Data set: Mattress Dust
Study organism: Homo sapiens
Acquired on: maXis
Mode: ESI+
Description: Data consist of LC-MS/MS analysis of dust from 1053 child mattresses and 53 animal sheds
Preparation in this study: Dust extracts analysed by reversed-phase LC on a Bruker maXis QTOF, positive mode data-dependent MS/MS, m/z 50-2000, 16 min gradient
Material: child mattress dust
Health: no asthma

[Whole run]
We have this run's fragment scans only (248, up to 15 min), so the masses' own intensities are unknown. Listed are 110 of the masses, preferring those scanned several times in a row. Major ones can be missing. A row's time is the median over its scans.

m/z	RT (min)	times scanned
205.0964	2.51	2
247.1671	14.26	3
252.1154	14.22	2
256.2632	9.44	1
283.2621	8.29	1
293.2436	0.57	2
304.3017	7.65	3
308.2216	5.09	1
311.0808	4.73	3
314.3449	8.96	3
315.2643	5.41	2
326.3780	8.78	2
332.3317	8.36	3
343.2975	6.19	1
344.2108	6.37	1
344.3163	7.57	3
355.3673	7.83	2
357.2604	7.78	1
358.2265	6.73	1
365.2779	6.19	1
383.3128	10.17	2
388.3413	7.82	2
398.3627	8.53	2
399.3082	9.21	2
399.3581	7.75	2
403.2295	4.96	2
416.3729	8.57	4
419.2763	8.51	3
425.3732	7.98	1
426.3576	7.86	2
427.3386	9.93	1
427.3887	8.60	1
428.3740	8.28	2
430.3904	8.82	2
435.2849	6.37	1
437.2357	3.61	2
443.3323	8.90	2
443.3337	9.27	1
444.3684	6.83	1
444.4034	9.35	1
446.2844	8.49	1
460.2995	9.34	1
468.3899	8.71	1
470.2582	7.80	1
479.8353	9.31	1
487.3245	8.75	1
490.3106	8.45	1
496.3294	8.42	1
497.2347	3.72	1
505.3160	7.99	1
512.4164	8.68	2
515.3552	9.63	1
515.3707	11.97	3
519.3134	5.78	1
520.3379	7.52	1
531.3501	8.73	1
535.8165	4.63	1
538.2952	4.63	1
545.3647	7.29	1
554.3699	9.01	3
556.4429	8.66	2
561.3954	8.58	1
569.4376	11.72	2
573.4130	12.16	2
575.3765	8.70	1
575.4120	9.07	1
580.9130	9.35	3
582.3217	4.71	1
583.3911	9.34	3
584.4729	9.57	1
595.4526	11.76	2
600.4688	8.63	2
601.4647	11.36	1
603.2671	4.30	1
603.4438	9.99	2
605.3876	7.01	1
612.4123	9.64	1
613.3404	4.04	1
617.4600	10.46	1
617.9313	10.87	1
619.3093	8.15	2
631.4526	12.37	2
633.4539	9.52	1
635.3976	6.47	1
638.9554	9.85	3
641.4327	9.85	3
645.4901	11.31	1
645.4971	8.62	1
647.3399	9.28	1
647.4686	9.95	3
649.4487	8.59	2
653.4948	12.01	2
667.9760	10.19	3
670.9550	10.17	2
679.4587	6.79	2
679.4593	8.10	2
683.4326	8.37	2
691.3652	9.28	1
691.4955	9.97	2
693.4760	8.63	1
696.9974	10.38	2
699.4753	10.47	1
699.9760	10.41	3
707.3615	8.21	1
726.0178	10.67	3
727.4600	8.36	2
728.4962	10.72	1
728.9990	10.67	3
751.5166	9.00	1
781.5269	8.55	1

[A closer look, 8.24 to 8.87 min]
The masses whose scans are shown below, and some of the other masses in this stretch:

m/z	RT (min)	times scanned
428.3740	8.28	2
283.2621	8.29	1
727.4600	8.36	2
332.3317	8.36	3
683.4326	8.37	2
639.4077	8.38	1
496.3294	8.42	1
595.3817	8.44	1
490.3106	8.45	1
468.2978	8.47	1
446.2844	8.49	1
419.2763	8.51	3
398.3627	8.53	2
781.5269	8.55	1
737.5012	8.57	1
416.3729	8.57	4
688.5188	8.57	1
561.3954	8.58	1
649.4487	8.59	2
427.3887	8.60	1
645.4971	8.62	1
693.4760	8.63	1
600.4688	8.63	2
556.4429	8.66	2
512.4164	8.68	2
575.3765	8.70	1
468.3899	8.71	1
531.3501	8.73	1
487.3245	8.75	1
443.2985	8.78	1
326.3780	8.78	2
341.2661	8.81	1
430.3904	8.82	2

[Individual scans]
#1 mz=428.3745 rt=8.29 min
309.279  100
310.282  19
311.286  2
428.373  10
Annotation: Tentatively CCCCCCCCC=CCCCCCCCC(=O)OCC[N+](C)(CCO)CCO or a related isomer (C25H50NO4, [M]+). Confidence 0.59.

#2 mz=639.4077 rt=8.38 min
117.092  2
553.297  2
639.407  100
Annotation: Likely Nonoxynol-9, CCCCCCCCCc1ccc(OCCOCCOCCOCCOCCOCCOCCOCCOCCO)cc1 or a close isomer (C33H60O10, [M+Na]+). This scan alone may not settle the call. Confidence 0.75.
Ranked candidates for C33H60O10 [M+Na]+: Nonoxynol-9, CCCCCCCCCc1ccc(OCCOCCOCCOCCOCCOCCOCCOCCOCCO)cc1 (36%); CCCCCCCCCc1ccccc1OCCOCCOCCOCCOCCOCCOCCOCCOCCO (4%); something else (60%)

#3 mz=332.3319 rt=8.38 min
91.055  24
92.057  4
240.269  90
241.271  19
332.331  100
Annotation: [M]+ of C23H42N: Benzyl-dimethyl-tetradecylammonium, CCCCCCCCCCCCCC[N+](C)(C)Cc1ccccc1, or an isomer much like it. Confidence 0.97.

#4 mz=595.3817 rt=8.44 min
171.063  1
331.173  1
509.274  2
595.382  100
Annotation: Composition C33H55O9+; not identified further. This scan alone may not settle the call. Confidence 0.91.
Ranked candidates for C33H54O9 [M+H]+: CC(C)CCC(O)C(C)C1C(OC2OC(CO)C(O)C(O)C2O)CC2C3CC=C4CC(O)CCC4(C)C3CC(=O)C21C (30%); something else (70%)

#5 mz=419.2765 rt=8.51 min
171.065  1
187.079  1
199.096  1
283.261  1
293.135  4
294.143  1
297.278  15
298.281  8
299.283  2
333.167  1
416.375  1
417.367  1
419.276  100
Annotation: Tentative composition C23H40NaO5+. This ion alone may not settle the call. Confidence 0.69.

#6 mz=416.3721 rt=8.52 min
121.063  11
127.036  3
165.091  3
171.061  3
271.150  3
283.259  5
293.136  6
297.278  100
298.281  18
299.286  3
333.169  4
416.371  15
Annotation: Composition C24H50NO4+; not identified further. This scan alone may not settle the call. Confidence 0.97.

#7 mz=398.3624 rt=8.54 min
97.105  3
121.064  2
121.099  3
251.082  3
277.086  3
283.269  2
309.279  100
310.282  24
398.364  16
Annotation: Composition C24H48NO3+; not identified further. This scan alone may not settle the call. Confidence 0.96.
Ranked candidates for C24H48NO3 [M]+: CCCCCCCCC=CCCCCCCCC(=O)OCC[N+](C)(C)CCO (18%); something else (82%)

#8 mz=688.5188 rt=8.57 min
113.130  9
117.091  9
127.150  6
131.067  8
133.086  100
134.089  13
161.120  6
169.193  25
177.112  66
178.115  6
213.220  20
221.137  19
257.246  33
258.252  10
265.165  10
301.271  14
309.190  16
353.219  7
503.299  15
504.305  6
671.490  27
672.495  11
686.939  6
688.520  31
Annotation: Precursor loses NH3 to 671.490. Tentatively CCCCCCCCCCCCOCCOCCOCCOCCOCCOCCOCCOCCOCCOCCOCCO or a related isomer (C34H70O12, [M+NH4]+). Confidence 0.61.

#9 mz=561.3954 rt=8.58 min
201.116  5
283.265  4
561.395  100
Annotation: Tentative composition C28H58NaO9+. This ion alone may not settle the call.

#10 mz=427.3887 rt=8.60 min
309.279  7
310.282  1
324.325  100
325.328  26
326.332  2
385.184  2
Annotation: Tentatively carboxymethyl-dimethyl-[3-(octadecanoylamino)propyl]azanium, CCCCCCCCCCCCCCCCCC(=O)NCCC[N+](C)(C)CC(=O)[O-] or a related isomer (C25H50N2O3, [M+H]+). Confidence 0.69.

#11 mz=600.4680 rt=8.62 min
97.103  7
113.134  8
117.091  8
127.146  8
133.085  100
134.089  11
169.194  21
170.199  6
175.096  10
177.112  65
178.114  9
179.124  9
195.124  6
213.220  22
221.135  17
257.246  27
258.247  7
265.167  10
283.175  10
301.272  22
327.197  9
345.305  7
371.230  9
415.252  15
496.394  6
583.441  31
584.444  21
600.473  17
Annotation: Precursor loses NH3 to 583.441. Tentatively Polidocanol, CCCCCCCCCCCCOCCOCCOCCOCCOCCOCCOCCOCCOCCO or a related isomer (C30H62O10, [M+NH4]+). Confidence 0.58.

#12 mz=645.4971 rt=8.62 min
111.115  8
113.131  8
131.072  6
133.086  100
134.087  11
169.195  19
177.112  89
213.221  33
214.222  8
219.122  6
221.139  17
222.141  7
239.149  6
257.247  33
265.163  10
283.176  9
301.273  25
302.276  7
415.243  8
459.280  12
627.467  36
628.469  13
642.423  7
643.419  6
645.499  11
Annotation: Fragments with one fitting formula: 169.195 C12H25+, 113.131 C8H17+, 111.115 C8H15+. Ranked ion formulas (unconfirmed): C35H70N2O6P+ 0.31; C34H69N4O5S+ 0.25; C37H65N4O5+ 0.23.

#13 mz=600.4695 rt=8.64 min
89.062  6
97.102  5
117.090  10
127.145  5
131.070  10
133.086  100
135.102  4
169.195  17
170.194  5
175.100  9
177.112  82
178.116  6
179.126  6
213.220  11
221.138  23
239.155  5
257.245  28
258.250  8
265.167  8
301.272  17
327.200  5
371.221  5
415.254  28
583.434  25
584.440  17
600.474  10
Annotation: Composition C30H66NO10+; not identified further. Confidence 1.00. Likely class: Organooxygen compounds.

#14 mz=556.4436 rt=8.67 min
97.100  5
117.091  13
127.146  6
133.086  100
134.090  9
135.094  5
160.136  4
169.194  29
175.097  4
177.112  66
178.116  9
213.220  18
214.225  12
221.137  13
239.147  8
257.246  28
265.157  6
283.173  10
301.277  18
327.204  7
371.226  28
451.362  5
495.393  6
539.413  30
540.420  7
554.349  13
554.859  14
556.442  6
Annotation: Precursor loses NH3 to 539.413. Tentatively Octaethylene glycol monododecyl ether, CCCCCCCCCCCCOCCOCCOCCOCCOCCOCCOCCOCCO or a related isomer (C28H58O9, [M+NH4]+). Confidence 0.59.

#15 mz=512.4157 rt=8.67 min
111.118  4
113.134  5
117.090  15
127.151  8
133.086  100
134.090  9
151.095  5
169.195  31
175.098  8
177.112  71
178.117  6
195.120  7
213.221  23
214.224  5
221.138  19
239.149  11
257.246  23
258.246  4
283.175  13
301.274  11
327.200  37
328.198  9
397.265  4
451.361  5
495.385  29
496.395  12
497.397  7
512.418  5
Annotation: Tentatively Dodecylheptaglycol, CCCCCCCCCCCCOCCOCCOCCOCCOCCOCCOCCO or a related isomer (C26H54O8, [M+NH4]+). Confidence 0.64.

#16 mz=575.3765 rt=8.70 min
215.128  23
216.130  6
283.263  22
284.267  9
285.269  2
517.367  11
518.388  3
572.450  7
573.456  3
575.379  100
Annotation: Ion C28H56NaO10+, likely [M+Na]+ of C28H56O10; structure open. This ion alone may not settle the call. Confidence 0.85.

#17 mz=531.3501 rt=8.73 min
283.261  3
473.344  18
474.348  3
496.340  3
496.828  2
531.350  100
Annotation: Tentatively CCCCCCCCCCCCOCCOCCOCCOCCOCCOCCOCC(=O)O or a related isomer (C26H52O9, [M+Na]+). Confidence 0.65. Likely class: Carboxylic acids and derivatives. This scan alone may not settle the call.

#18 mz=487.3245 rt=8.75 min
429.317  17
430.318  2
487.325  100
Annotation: Likely 3,6,9,12,15,18-Hexaoxatriacontanoic acid, CCCCCCCCCCCCOCCOCCOCCOCCOCCOCC(=O)O or a close isomer (C24H48O8, [M+Na]+). Confidence 0.75.

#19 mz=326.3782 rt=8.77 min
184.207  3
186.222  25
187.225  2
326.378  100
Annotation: [M]+ of C22H48N: Didecyl-dimethylammonium, CCCCCCCCCC[N+](C)(C)CCCCCCCCCC, or an isomer much like it. Confidence 0.96. Likely class: Organonitrogen compounds.

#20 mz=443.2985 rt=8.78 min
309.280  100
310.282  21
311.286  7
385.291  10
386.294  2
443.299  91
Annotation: Ion C22H44NaO7+, likely [M+Na]+ of C22H44O7; structure open. This scan alone may not settle the call. Confidence 0.72.
Ranked candidates for C22H44O7 [M+Na]+: 3,6,9,12,15-Pentaoxaheptacosanoicacid, CCCCCCCCCCCCOCCOCCOCCOCCOCC(=O)O (37%); something else (63%)

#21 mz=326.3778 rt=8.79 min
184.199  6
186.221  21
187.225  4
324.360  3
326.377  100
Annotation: Tentatively Didecyl-dimethylammonium, CCCCCCCCCC[N+](C)(C)CCCCCCCCCC or a related isomer (C22H48N, [M]+). Confidence 0.68.

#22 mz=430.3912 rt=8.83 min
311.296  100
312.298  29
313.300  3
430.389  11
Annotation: Tentatively bis(2-hydroxyethyl)-methyl-(2-octadecanoyloxyethyl)azanium, CCCCCCCCCCCCCCCCCC(=O)OCC[N+](C)(CCO)CCO or a related isomer (C25H52NO4, [M]+). Confidence 0.62.

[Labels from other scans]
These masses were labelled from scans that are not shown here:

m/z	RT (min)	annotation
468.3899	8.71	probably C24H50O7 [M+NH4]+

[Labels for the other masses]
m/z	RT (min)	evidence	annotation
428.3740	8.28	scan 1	tentatively CCCCCCCCC=CCCCCCCCC(=O)OCC[N+](C)(CCO)CCO or an isomer, C25H50NO4 [M]+, usually a lab contaminant
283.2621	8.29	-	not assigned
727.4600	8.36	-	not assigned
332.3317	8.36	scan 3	Benzyl-dimethyl-tetradecylammonium or an isomer, C23H42N [M]+, usually a lab contaminant
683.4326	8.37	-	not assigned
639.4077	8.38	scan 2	likely Nonoxynol-9 or an isomer, C33H60O10 [M+Na]+, usually a lab contaminant
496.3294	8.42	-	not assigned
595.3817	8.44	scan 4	probably C33H55O9+
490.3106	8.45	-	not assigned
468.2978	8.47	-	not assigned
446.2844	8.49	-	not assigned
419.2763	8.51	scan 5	tentatively C23H40NaO5+
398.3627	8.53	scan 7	probably C24H48NO3+
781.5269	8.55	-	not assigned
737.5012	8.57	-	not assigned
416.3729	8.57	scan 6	probably C24H50NO4+
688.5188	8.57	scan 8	tentatively CCCCCCCCCCCCOCCOCCOCCOCCOCCOCCOCCOCCOCCOCCOCCO or an isomer, C34H70O12 [M+NH4]+, usually a lab contaminant
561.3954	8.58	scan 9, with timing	probably [M+Na]+ of the molecule that gives 556.4429 (tentatively Octaethylene glycol monododecyl ether or an isomer), usually a lab contaminant
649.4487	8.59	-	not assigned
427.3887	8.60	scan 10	tentatively carboxymethyl-dimethyl-[3-(octadecanoylamino)propyl]azanium or an isomer, C25H50N2O3 [M+H]+, usually a lab contaminant
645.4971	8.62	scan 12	not assigned
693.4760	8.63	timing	probably [M+Na]+ of the molecule that gives 688.5188 (C34H70O12), usually a lab contaminant
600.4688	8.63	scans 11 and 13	tentatively Polidocanol or an isomer, C30H62O10 [M+NH4]+, usually a lab contaminant
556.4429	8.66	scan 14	tentatively Octaethylene glycol monododecyl ether or an isomer, C28H58O9 [M+NH4]+, usually a lab contaminant
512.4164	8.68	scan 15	tentatively Dodecylheptaglycol or an isomer, C26H54O8 [M+NH4]+, usually a lab contaminant
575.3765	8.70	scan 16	probably C28H56O10 [M+Na]+
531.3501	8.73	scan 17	tentatively CCCCCCCCCCCCOCCOCCOCCOCCOCCOCCOCC(=O)O or an isomer, C26H52O9 [M+Na]+, usually a lab contaminant
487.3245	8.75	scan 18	likely 3,6,9,12,15,18-Hexaoxatriacontanoic acid or an isomer, C24H48O8 [M+Na]+, usually a lab contaminant
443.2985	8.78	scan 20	probably C22H44O7 [M+Na]+
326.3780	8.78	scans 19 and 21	Didecyl-dimethylammonium or an isomer, C22H48N [M]+, usually a lab contaminant
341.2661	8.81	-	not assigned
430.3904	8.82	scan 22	tentatively bis(2-hydroxyethyl)-methyl-(2-octadecanoyloxyethyl)azanium or an isomer, C25H52NO4 [M]+, usually a lab contaminant

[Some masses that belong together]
- At 8.57 min, 2 masses probably come from one molecule, tentatively CCCCCCCCCCCCOCCOCCOCCOCCOCCOCCOCCOCCOCCOCCOCCO or an isomer (C34H70O12), usually a lab contaminant: 688.5188 [M+NH4]+ and 693.4760 [M+Na]+.
- At 8.66 min, 2 masses probably come from one molecule, tentatively Octaethylene glycol monododecyl ether or an isomer (C28H58O9), usually a lab contaminant: 556.4429 [M+NH4]+ and 561.3954 [M+Na]+.